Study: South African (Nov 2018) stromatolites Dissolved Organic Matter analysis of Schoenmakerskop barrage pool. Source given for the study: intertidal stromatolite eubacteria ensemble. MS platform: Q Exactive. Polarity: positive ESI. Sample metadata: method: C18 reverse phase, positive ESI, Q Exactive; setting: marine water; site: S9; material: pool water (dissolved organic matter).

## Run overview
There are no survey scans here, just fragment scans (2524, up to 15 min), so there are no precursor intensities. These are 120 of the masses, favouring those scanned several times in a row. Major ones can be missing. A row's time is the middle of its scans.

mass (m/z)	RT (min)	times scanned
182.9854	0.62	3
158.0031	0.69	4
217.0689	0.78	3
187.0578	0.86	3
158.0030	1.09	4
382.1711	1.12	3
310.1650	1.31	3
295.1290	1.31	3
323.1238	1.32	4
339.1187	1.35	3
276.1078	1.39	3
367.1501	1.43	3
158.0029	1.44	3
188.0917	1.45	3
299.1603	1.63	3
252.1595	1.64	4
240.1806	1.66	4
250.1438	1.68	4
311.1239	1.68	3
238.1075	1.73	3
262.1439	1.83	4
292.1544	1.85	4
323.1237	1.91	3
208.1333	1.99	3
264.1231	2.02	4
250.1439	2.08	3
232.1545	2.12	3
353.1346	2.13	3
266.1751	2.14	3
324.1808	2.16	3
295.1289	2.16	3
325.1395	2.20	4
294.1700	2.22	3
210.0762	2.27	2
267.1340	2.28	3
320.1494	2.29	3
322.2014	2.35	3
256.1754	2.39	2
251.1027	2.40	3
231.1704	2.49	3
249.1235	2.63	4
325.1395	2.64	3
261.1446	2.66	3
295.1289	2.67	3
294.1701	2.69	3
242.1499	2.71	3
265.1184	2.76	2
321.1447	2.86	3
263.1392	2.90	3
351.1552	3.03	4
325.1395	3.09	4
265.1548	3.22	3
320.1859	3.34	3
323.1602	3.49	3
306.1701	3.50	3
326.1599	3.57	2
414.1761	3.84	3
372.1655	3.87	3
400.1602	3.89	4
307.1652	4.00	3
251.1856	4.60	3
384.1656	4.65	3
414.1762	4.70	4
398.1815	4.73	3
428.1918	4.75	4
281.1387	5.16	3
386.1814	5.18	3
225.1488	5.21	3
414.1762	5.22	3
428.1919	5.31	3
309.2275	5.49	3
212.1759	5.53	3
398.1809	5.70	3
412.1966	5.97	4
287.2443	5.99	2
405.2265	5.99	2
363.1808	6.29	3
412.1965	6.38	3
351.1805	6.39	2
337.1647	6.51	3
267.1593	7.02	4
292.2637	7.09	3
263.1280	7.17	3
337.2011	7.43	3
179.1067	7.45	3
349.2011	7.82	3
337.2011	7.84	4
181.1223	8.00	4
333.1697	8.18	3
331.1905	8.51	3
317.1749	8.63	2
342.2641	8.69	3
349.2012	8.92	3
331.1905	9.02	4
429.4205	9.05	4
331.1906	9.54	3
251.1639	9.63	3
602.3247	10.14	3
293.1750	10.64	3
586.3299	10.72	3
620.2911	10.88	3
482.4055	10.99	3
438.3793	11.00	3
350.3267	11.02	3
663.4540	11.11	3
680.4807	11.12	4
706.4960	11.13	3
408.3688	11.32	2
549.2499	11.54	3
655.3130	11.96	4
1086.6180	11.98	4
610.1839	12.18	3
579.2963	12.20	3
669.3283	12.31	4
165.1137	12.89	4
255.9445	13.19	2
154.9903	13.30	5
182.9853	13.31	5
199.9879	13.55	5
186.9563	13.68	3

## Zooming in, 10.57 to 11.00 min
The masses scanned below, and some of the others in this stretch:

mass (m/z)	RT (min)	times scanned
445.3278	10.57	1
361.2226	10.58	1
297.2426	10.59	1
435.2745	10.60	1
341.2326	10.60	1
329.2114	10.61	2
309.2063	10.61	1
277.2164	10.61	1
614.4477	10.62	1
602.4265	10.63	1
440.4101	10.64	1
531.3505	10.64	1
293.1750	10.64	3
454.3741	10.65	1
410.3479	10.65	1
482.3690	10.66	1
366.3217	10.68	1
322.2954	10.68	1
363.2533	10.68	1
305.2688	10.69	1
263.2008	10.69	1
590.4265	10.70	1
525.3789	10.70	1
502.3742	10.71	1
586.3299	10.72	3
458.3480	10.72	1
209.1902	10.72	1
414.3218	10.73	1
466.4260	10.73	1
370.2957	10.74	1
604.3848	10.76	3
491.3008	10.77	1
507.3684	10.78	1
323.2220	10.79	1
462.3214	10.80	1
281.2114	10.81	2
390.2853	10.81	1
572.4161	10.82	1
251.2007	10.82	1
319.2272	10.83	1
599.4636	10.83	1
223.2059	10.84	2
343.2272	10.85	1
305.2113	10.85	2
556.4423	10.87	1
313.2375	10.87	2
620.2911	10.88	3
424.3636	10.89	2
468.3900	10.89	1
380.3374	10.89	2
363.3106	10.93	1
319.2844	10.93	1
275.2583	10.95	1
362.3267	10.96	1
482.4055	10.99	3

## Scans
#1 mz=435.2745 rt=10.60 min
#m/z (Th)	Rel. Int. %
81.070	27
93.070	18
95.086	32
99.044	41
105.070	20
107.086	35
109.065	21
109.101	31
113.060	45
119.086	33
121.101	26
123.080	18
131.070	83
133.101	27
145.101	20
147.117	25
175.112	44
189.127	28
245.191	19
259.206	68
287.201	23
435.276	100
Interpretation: Ion formula probably C25H39O6+.
Fragment ions:
- 81.070 C6H9+
- 93.070 C7H9+
- 95.086 C7H11+
- 99.044 C5H7O2+
- 105.070 C8H9+
- 107.086 C8H11+
- 109.065 C7H9O+
- 109.101 C8H13+
- 113.060 C6H9O2+
- 119.086 C9H11+
- 121.101 C9H13+
- 123.080 C8H11O+
- 131.070 C6H11O3+
- 133.101 C10H13+
- 145.101 C11H13+
- 147.117 C11H15+
- 175.112 C12H15O+
- 189.127 C13H17O+
- 245.191 C17H25O+
- 259.206 C18H27O+
- 287.201 C19H27O2+
- 435.276 C25H39O6+ (precursor)

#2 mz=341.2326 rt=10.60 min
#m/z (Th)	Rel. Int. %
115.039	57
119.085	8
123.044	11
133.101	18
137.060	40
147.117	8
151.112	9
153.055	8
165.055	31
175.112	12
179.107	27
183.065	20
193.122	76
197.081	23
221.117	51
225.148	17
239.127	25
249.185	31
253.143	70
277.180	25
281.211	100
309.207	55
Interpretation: Ion C19H33O5+, likely [M+H]+ of C19H32O5; structure open.
Fragment ions:
- 115.039 C5H7O3+
- 119.085 C9H11+
- 123.044 C7H7O2+
- 133.101 C10H13+
- 137.060 C8H9O2+
- 147.117 C11H15+
- 151.112 C10H15O+
- 153.055 C8H9O3+
- 165.055 C9H9O3+
- 175.112 C12H15O+
- 179.107 C11H15O2+
- 183.065 C9H11O4+
- 193.122 C12H17O2+
- 197.081 C10H13O4+
- 225.148 C13H21O3+
- 239.127 C13H19O4+
- 249.185 C16H25O2+ (loss of C3H8O3)
- 253.143 C14H21O4+ (loss of C5H12O)
- 277.180 C17H25O3+
- 281.211 C17H29O3+ (loss of C2H4O2)
- 309.207 C18H29O4+ (loss of CH4O)

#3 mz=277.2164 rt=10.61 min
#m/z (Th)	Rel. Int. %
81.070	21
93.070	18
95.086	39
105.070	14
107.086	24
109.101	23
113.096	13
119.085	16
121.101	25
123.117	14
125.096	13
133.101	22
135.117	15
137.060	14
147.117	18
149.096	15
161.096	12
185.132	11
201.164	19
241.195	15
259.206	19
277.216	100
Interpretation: Composition C18H29O2+; not identified further.
Fragment ions:
- 81.070 C6H9+
- 93.070 C7H9+
- 95.086 C7H11+
- 105.070 C8H9+
- 107.086 C8H11+
- 109.101 C8H13+
- 113.096 C7H13O+
- 119.085 C9H11+
- 121.101 C9H13+
- 123.117 C9H15+
- 125.096 C8H13O+
- 133.101 C10H13+
- 135.117 C10H15+
- 137.060 C8H9O2+
- 147.117 C11H15+
- 149.096 C10H13O+
- 161.096 C11H13O+
- 201.164 C15H21+ (loss of C3H8O2)
- 241.195 C18H25+ (loss of 2 H2O)
- 259.206 C18H27O+ (loss of H2O)
- 277.216 C18H29O2+ (precursor)

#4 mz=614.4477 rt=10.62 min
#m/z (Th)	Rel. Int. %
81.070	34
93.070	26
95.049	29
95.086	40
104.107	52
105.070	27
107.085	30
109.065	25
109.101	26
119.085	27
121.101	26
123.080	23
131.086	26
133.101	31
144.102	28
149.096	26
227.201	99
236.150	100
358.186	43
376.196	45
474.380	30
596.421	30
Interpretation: Composition C30H64NO11+; not identified further. This scan alone may not settle the call.
Fragment ions:
- 81.070 C6H9+
- 93.070 C7H9+
- 95.049 C6H7O+
- 95.086 C7H11+
- 105.070 C8H9+
- 107.085 C8H11+
- 109.065 C7H9O+
- 109.101 C8H13+
- 119.085 C9H11+
- 121.101 C9H13+
- 123.080 C8H11O+
- 131.086 C10H11+
- 133.101 C10H13+
- 149.096 C10H13O+
- 227.201 C14H27O2+
- 236.150 C10H22NO5+

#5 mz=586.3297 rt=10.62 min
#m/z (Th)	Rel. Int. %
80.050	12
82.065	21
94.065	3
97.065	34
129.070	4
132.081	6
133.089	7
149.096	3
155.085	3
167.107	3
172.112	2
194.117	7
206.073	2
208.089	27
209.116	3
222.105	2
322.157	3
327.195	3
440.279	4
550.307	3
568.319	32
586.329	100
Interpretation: Neutral losses: H2O to 568.319. Ranked ion formulas (unconfirmed): C33H49NO6P+, score 0.86. Assuming C33H49NO6P+: assigned product ions: 568.319 C33H47NO5P+, 550.307 C33H45NO4P+, 327.195 C21H27O3+, 322.157 C17H25NO3P+, 209.116 C12H17O3+, 194.117 C11H16NO2+, 172.112 C12H14N+, 167.107 C10H15O2+, 155.085 C12H11+, 149.096 C10H13O+, 132.081 C9H10N+, 129.070 C10H9+, 97.065 C6H9O+, 94.065 C6H8N+, 82.065 C5H8N+, 80.050 C5H6N+.

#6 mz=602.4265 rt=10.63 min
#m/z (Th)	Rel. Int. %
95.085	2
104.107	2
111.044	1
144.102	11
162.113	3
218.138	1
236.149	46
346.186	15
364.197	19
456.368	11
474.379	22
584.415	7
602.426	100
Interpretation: Ion formula probably C32H60NO9+.
Fragment ions:
- 144.102 C7H14NO2+
- 162.113 C7H16NO3+
- 236.149 C10H22NO5+
- 346.186 C16H28NO7+
- 364.197 C16H30NO8+
- 456.368 C26H50NO5+
- 474.379 C26H52NO6+
- 584.415 C32H58NO8+ (loss of H2O)
- 602.426 C32H60NO9+ (precursor)

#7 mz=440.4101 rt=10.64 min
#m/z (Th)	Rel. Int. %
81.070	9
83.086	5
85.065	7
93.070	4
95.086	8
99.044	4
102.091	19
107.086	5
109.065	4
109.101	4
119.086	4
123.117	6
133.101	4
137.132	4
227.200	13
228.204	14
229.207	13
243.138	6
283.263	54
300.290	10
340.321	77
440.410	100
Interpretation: Ion formula probably C27H54NO3+.
Fragment ions:
- 81.070 C6H9+
- 83.086 C6H11+
- 85.065 C5H9O+
- 93.070 C7H9+
- 95.086 C7H11+
- 99.044 C5H7O2+
- 102.091 C5H12NO+
- 107.086 C8H11+
- 109.065 C7H9O+
- 109.101 C8H13+
- 119.086 C9H11+
- 123.117 C9H15+
- 133.101 C10H13+
- 137.132 C10H17+
- 227.200 C14H27O2+
- 283.263 C18H35O2+
- 300.290 C18H38NO2+
- 340.321 C21H42NO2+
- 440.410 C27H54NO3+ (precursor)

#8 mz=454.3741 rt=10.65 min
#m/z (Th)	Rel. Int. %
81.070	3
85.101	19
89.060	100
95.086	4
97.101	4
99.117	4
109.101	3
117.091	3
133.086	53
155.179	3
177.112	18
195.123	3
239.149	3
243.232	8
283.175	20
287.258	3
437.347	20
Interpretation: Tentatively CCCCCCCCCCCOCCOCCOCCOCCOCCOCCO or a related isomer (C23H48O7, [M+NH4]+). Class: Organooxygen compounds.
Fragment ions:
- 85.101 C6H13+
- 89.060 C4H9O2+
- 97.101 C7H13+
- 133.086 C6H13O3+
- 177.112 C8H17O4+
- 243.232 C15H31O2+
- 283.175 C12H27O7+
- 437.347 C23H49O7+ (loss of NH3)

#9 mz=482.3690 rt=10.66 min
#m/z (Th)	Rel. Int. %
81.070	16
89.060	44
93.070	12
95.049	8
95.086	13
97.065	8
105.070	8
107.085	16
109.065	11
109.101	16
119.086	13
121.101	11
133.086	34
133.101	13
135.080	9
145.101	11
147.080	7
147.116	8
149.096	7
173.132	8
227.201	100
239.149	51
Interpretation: Ion C24H52NO8+, likely [M+NH4]+ of C24H48O8; structure open.
Chance of each structure for C24H48O8 [M+NH4]+:
- 0.44 CCCCCCCCCCCC(=O)OCCOCCOCCOCCOCCOCCO
- 0.56 not listed
Fragment ions:
- 81.070 C6H9+
- 89.060 C4H9O2+
- 93.070 C7H9+
- 95.049 C6H7O+
- 95.086 C7H11+
- 97.065 C6H9O+
- 105.070 C8H9+
- 107.085 C8H11+
- 109.065 C7H9O+
- 109.101 C8H13+
- 119.086 C9H11+
- 121.101 C9H13+
- 133.086 C6H13O3+
- 133.101 C10H13+
- 135.080 C9H11O+
- 145.101 C11H13+
- 147.080 C10H11O+
- 147.116 C11H15+
- 149.096 C10H13O+
- 173.132 C13H17+
- 227.201 C14H27O2+
- 239.149 C10H23O6+

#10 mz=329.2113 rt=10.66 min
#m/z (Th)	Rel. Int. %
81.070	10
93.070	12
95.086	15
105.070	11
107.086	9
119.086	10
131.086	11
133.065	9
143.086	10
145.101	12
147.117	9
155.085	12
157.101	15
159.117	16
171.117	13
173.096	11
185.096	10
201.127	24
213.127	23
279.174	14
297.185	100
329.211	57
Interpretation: Composition C21H29O3+; not identified further.
Fragment ions:
- 81.070 C6H9+
- 93.070 C7H9+
- 95.086 C7H11+
- 105.070 C8H9+
- 107.086 C8H11+
- 119.086 C9H11+
- 131.086 C10H11+
- 133.065 C9H9O+
- 143.086 C11H11+
- 145.101 C11H13+
- 147.117 C11H15+
- 155.085 C12H11+
- 157.101 C12H13+
- 159.117 C12H15+
- 171.117 C13H15+
- 173.096 C12H13O+
- 185.096 C13H13O+
- 201.127 C14H17O+
- 213.127 C15H17O+
- 279.174 C20H23O+
- 297.185 C20H25O2+ (loss of CH4O)
- 329.211 C21H29O3+ (precursor)

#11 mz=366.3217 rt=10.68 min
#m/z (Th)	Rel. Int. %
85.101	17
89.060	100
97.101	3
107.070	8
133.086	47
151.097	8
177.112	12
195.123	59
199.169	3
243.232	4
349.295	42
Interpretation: Ion C19H44NO5+, likely [M+NH4]+ of C19H40O5; structure open. Class: Organooxygen compounds.
Chance of each structure for C19H40O5 [M+NH4]+:
- 0.49 2-[2-[2-(2-undecoxyethoxy)ethoxy]ethoxy]ethanol, CCCCCCCCCCCOCCOCCOCCOCCO
- 0.51 not listed
Fragment ions:
- 85.101 C6H13+
- 107.070 C4H11O3+
- 151.097 C6H15O4+
- 195.123 C8H19O5+
- 349.295 C19H41O5+ (loss of NH3)

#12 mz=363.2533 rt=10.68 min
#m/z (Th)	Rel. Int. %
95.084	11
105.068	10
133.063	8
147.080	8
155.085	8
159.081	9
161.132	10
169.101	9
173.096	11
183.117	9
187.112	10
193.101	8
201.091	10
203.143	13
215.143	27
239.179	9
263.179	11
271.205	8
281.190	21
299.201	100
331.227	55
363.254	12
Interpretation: Ion C22H35O4+, likely [M+H]+ of C22H34O4; structure open.
Fragment ions:
- 147.080 C10H11O+
- 155.085 C12H11+
- 159.081 C11H11O+
- 161.132 C12H17+
- 169.101 C13H13+
- 173.096 C12H13O+
- 183.117 C14H15+
- 187.112 C13H15O+
- 193.101 C15H13+
- 203.143 C14H19O+
- 215.143 C15H19O+
- 263.179 C20H23+
- 271.205 C19H27O+ (loss of C3H8O3)
- 281.190 C20H25O+
- 299.201 C20H27O2+
- 331.227 C21H31O3+ (loss of CH4O)
- 363.254 C22H35O4+ (precursor)

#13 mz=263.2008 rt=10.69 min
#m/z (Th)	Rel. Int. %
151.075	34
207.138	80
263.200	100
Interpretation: Composition C17H27O2+; not identified further.
Fragment ions:
- 151.075 C9H11O2+
- 207.138 C13H19O2+ (loss of C4H8)
- 263.200 C17H27O2+ (precursor)

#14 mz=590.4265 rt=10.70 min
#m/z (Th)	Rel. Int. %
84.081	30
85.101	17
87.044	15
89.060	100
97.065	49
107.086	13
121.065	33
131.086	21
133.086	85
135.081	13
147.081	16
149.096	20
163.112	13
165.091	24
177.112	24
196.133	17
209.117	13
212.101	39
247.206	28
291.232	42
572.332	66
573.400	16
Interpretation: Composition C31H60NO9+; not identified further.
Fragment ions:
- 85.101 C6H13+
- 87.044 C4H7O2+
- 97.065 C6H9O+
- 107.086 C8H11+
- 121.065 C8H9O+
- 131.086 C10H11+
- 135.081 C9H11O+
- 147.081 C10H11O+
- 149.096 C10H13O+
- 163.112 C11H15O+
- 165.091 C10H13O2+
- 196.133 C11H18NO2+
- 209.117 C12H17O3+
- 247.206 C17H27O+
- 291.232 C19H31O2+
- 573.400 C31H57O9+ (loss of NH3)

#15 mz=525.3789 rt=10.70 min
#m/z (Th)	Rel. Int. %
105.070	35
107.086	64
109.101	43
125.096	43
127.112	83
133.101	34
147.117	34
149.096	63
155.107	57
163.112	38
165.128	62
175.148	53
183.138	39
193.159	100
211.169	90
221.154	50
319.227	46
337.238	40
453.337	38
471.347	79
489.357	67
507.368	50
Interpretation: Ion C30H53O7+, likely [M+H]+ of C30H52O7; structure open. Class: Prenol lipids.
Fragment ions:
- 105.070 C8H9+
- 107.086 C8H11+
- 109.101 C8H13+
- 125.096 C8H13O+
- 127.112 C8H15O+
- 133.101 C10H13+
- 147.117 C11H15+
- 149.096 C10H13O+
- 155.107 C9H15O2+
- 163.112 C11H15O+
- 165.128 C11H17O+
- 175.148 C13H19+
- 183.138 C11H19O2+
- 193.159 C13H21O+
- 211.169 C13H23O2+
- 221.154 C14H21O2+
- 319.227 C20H31O3+
- 337.238 C20H33O4+
- 453.337 C30H45O3+
- 471.347 C30H47O4+ (loss of 3 H2O)
- 489.357 C30H49O5+ (loss of 2 H2O)
- 507.368 C30H51O6+ (loss of H2O)

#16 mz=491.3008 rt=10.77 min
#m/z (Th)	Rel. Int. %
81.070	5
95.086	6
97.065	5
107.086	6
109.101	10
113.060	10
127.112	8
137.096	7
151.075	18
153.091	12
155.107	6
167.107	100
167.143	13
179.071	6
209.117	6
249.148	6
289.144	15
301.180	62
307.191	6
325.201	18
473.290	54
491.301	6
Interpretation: Ion formula probably C28H43O7+.
Fragment ions:
- 81.070 C6H9+
- 95.086 C7H11+
- 97.065 C6H9O+
- 107.086 C8H11+
- 109.101 C8H13+
- 113.060 C6H9O2+
- 127.112 C8H15O+
- 137.096 C9H13O+
- 151.075 C9H11O2+
- 153.091 C9H13O2+
- 155.107 C9H15O2+
- 167.107 C10H15O2+
- 167.143 C11H19O+
- 179.071 C10H11O3+
- 209.117 C12H17O3+
- 249.148 C15H21O3+
- 289.144 C17H21O4+
- 301.180 C19H25O3+
- 307.191 C18H27O4+
- 325.201 C18H29O5+
- 473.290 C28H41O6+ (loss of H2O)
- 491.301 C28H43O7+ (precursor)

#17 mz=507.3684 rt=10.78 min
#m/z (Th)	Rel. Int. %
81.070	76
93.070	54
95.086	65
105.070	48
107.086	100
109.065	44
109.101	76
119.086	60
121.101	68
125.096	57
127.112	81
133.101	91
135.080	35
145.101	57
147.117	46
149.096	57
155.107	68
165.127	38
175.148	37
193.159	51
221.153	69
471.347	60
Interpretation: Appears at about the same time as scan 15, and together they fit one molecule, C30H52O7, as [M+H]+ there and [M+H-H2O]+ here. The ion is then C30H51O6+.
Fragment ions:
- 81.070 C6H9+
- 93.070 C7H9+
- 95.086 C7H11+
- 105.070 C8H9+
- 107.086 C8H11+
- 109.065 C7H9O+
- 109.101 C8H13+
- 119.086 C9H11+
- 121.101 C9H13+
- 125.096 C8H13O+
- 127.112 C8H15O+
- 133.101 C10H13+
- 135.080 C9H11O+
- 145.101 C11H13+
- 147.117 C11H15+
- 149.096 C10H13O+
- 155.107 C9H15O2+
- 165.127 C11H17O+
- 175.148 C13H19+
- 193.159 C13H21O+
- 221.153 C14H21O2+
- 471.347 C30H47O4+ (loss of 2 H2O)

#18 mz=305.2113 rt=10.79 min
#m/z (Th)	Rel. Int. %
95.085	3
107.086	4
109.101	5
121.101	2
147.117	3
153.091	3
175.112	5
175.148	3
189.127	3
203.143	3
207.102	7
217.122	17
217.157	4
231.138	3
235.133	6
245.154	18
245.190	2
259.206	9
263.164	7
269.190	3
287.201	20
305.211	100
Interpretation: Composition C19H29O3+; not identified further.
Fragment ions:
- 95.085 C7H11+
- 107.086 C8H11+
- 109.101 C8H13+
- 121.101 C9H13+
- 147.117 C11H15+
- 153.091 C9H13O2+
- 175.112 C12H15O+
- 175.148 C13H19+
- 189.127 C13H17O+
- 203.143 C14H19O+
- 207.102 C12H15O3+ (loss of C7H14)
- 217.122 C14H17O2+ (loss of C5H12O)
- 231.138 C15H19O2+ (loss of C4H10O)
- 235.133 C14H19O3+ (loss of C5H10)
- 245.154 C16H21O2+ (loss of C3H8O)
- 245.190 C17H25O+ (loss of C2H4O2)
- 259.206 C18H27O+ (loss of CH2O2)
- 263.164 C16H23O3+ (loss of C3H6)
- 269.190 C19H25O+ (loss of 2 H2O)
- 287.201 C19H27O2+ (loss of H2O)
- 305.211 C19H29O3+ (precursor)

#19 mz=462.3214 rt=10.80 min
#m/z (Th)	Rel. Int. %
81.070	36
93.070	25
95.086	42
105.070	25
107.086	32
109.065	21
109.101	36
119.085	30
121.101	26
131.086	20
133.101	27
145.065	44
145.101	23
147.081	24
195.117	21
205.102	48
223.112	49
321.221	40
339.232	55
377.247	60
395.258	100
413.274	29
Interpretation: Ion C27H44NO5+, likely [M+NH4]+ of C27H40O5; structure open.
Fragment ions:
- 81.070 C6H9+
- 93.070 C7H9+
- 95.086 C7H11+
- 105.070 C8H9+
- 107.086 C8H11+
- 109.065 C7H9O+
- 109.101 C8H13+
- 119.085 C9H11+
- 121.101 C9H13+
- 131.086 C10H11+
- 133.101 C10H13+
- 145.065 C10H9O+
- 145.101 C11H13+
- 147.081 C10H11O+
- 195.117 C15H15+
- 205.102 C16H13+
- 223.112 C16H15O+
- 377.247 C26H33O2+
- 395.258 C26H35O3+

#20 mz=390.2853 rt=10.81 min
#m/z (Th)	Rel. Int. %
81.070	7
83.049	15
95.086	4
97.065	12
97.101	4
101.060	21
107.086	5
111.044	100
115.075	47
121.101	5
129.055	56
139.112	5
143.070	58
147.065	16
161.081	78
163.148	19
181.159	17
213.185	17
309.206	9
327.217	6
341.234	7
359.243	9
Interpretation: Ion C20H40NO6+, likely [M+NH4]+ of C20H36O6; structure open. Class: Fatty Acyls.
Fragment ions:
- 81.070 C6H9+
- 83.049 C5H7O+
- 95.086 C7H11+
- 97.065 C6H9O+
- 97.101 C7H13+
- 101.060 C5H9O2+
- 107.086 C8H11+
- 111.044 C6H7O2+
- 115.075 C6H11O2+
- 121.101 C9H13+
- 129.055 C6H9O3+
- 139.112 C9H15O+
- 143.070 C7H11O3+
- 147.065 C6H11O4+
- 161.081 C7H13O4+
- 163.148 C12H19+
- 181.159 C12H21O+
- 213.185 C13H25O2+
- 309.206 C18H29O4+
- 327.217 C18H31O5+
- 359.243 C19H35O6+ (loss of CH5N)

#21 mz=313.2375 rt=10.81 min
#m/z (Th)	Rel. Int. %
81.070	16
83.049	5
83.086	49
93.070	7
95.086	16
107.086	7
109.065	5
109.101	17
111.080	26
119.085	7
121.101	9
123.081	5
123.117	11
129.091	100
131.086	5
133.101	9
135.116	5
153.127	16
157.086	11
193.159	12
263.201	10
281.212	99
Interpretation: Ion C18H33O4+, likely [M+H]+ of C18H32O4; structure open.
Fragment ions:
- 81.070 C6H9+
- 83.049 C5H7O+
- 83.086 C6H11+
- 93.070 C7H9+
- 95.086 C7H11+
- 107.086 C8H11+
- 109.065 C7H9O+
- 109.101 C8H13+
- 111.080 C7H11O+
- 119.085 C9H11+
- 121.101 C9H13+
- 123.081 C8H11O+
- 123.117 C9H15+
- 129.091 C7H13O2+
- 131.086 C10H11+
- 133.101 C10H13+
- 135.116 C10H15+
- 153.127 C10H17O+
- 157.086 C8H13O3+
- 193.159 C13H21O+
- 263.201 C17H27O2+
- 281.212 C17H29O3+ (loss of CH4O)

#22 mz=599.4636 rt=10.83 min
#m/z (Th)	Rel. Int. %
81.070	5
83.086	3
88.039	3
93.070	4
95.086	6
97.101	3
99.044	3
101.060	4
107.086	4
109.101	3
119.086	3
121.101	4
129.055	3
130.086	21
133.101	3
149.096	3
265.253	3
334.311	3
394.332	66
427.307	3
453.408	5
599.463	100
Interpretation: Ranked ion formulas (unconfirmed): C33H63N2O7+, score 0.65. Assuming C33H63N2O7+: assigned ions: 453.408 C32H53O+, 394.332 C24H44NO3+, 334.311 C22H40NO+, 265.253 C18H33O+, 133.101 C10H13+, 130.086 C6H12NO2+, 129.055 C6H9O3+, 121.101 C9H13+, 109.101 C8H13+, 107.086 C8H11+, 101.060 C5H9O2+, 99.044 C5H7O2+, 97.101 C7H13+, 95.086 C7H11+, 93.070 C7H9+, 88.039 C3H6NO2+, 83.086 C6H11+, 81.070 C6H9+.

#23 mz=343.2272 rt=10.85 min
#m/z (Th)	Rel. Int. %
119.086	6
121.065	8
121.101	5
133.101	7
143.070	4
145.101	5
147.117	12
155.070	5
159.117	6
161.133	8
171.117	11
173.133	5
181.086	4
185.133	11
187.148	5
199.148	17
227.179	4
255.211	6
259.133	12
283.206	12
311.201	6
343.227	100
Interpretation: Composition C22H31O3+; not identified further.
Fragment ions:
- 119.086 C9H11+
- 121.065 C8H9O+
- 121.101 C9H13+
- 133.101 C10H13+
- 143.070 C7H11O3+
- 145.101 C11H13+
- 147.117 C11H15+
- 155.070 C8H11O3+
- 159.117 C12H15+
- 161.133 C12H17+
- 171.117 C13H15+
- 173.133 C13H17+
- 181.086 C10H13O3+
- 185.133 C14H17+
- 187.148 C14H19+
- 199.148 C15H19+
- 227.179 C17H23+
- 255.211 C19H27+ (loss of C3H4O3)
- 259.133 C16H19O3+ (loss of C6H12)
- 283.206 C20H27O+ (loss of C2H4O2)
- 311.201 C21H27O2+ (loss of CH4O)
- 343.227 C22H31O3+ (precursor)

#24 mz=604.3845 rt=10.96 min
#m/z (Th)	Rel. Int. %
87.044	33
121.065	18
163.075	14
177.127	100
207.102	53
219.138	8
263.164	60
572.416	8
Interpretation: [M+NH4]+ of C34H50O8, probably Cc1cc(CCC(=O)OCCOCCOCCOC(=O)CCc2cc(C)c(O)c(C(C)(C)C)c2)cc(C(C)(C)C)c1O. Class: Benzene and substituted derivatives.
Chance of each structure for C34H50O8 [M+NH4]+:
- 0.83 Cc1cc(CCC(=O)OCCOCCOCCOC(=O)CCc2cc(C)c(O)c(C(C)(C)C)c2)cc(C(C)(C)C)c1O
- 0.17 not listed
Fragment ions:
- 87.044 C4H7O2+
- 121.065 C8H9O+
- 163.075 C10H11O2+
- 177.127 C12H17O+ from *Cc1cc(C)c(O)c(C(C)(C)C)c1
- 207.102 C12H15O3+
- 219.138 C14H19O2+ from *C(=O)CCc1cc(C)c(O)c(C(C)(C)C)c1
- 263.164 C16H23O3+ from *CCOC(=O)CCc1cc(C)c(O)c(C(C)(C)C)c1

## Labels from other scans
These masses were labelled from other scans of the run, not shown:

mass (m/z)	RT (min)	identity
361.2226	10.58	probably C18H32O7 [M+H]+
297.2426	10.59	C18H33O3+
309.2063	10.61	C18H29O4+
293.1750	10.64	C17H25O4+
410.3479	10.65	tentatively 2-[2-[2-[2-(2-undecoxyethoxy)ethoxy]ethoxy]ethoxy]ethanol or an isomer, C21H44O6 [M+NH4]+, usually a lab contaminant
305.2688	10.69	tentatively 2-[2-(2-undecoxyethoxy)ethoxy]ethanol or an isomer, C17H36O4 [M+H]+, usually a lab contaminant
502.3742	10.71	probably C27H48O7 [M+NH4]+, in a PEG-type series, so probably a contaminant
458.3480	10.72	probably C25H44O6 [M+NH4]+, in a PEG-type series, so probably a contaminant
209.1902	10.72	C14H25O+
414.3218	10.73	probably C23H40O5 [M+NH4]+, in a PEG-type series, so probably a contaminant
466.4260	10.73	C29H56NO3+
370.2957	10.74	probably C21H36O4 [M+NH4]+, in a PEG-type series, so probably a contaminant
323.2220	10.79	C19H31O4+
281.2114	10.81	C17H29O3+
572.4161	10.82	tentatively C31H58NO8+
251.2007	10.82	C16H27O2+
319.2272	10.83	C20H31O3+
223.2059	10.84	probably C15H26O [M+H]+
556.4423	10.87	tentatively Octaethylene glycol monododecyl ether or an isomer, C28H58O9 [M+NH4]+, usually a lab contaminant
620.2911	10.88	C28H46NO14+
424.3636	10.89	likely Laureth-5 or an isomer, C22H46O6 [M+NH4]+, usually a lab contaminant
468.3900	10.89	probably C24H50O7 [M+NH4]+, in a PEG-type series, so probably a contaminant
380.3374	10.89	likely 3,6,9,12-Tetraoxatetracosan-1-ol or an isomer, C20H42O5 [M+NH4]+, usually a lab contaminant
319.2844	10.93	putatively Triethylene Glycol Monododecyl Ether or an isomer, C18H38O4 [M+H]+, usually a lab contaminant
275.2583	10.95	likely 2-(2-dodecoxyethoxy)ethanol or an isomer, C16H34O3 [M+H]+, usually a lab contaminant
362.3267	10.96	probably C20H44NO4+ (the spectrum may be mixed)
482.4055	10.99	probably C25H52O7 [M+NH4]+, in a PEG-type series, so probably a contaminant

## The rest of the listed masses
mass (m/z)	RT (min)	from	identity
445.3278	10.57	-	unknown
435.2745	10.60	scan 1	tentatively C25H39O6+
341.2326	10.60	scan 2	probably C19H32O5 [M+H]+
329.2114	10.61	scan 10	C21H29O3+
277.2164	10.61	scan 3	C18H29O2+
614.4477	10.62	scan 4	probably C30H64NO11+
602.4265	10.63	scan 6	tentatively C32H60NO9+
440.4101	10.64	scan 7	tentatively C27H54NO3+
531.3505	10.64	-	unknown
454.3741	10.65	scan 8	tentatively CCCCCCCCCCCOCCOCCOCCOCCOCCOCCO or an isomer, C23H48O7 [M+NH4]+, usually a lab contaminant
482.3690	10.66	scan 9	probably C24H48O8 [M+NH4]+
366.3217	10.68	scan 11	probably C19H40O5 [M+NH4]+
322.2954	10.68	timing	probably [M+NH4]+ of the molecule that gives 305.2688 (tentatively 2-[2-(2-undecoxyethoxy)ethoxy]ethanol or an isomer), usually a lab contaminant
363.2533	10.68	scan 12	probably C22H34O4 [M+H]+
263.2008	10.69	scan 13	C17H27O2+
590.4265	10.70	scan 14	C31H60NO9+, in a PEG-type series, so probably a contaminant
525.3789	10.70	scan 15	probably C30H52O7 [M+H]+
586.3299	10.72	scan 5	unknown
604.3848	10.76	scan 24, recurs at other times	likely Cc1cc(CCC(=O)OCCOCCOCCOC(=O)CCc2cc(C)c(O)c(C(C)(C)C)c2)cc(C(C)(C)C)c1O, C34H50O8 [M+NH4]+, usually a lab contaminant (perhaps background, or a peak's tail)
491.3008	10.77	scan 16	tentatively C28H43O7+
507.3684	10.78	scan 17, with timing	probably [M+H-H2O]+ of the molecule that gives 525.3789 (C30H52O7)
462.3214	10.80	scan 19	probably C27H40O5 [M+NH4]+
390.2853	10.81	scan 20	probably C20H36O6 [M+NH4]+
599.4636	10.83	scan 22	unknown
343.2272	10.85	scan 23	C22H31O3+
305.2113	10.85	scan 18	C19H29O3+
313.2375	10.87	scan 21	probably C18H32O4 [M+H]+
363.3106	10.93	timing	probably [M+H]+ of the molecule that gives 380.3374 (likely 3,6,9,12-Tetraoxatetracosan-1-ol or an isomer), usually a lab contaminant

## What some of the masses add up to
- At 10.69 min, 2 masses probably come from one molecule, tentatively 2-[2-(2-undecoxyethoxy)ethoxy]ethanol or an isomer (C17H36O4), usually a lab contaminant: 305.2688 [M+H]+ and 322.2954 [M+NH4]+.
- At 10.70 min, 2 masses probably come from one molecule, C30H52O7: 525.3789 [M+H]+ and 507.3684 [M+H-H2O]+.
- At 10.89 min, 2 masses probably come from one molecule, likely 3,6,9,12-Tetraoxatetracosan-1-ol or an isomer (C20H42O5), usually a lab contaminant: 380.3374 [M+NH4]+ and 363.3106 [M+H]+.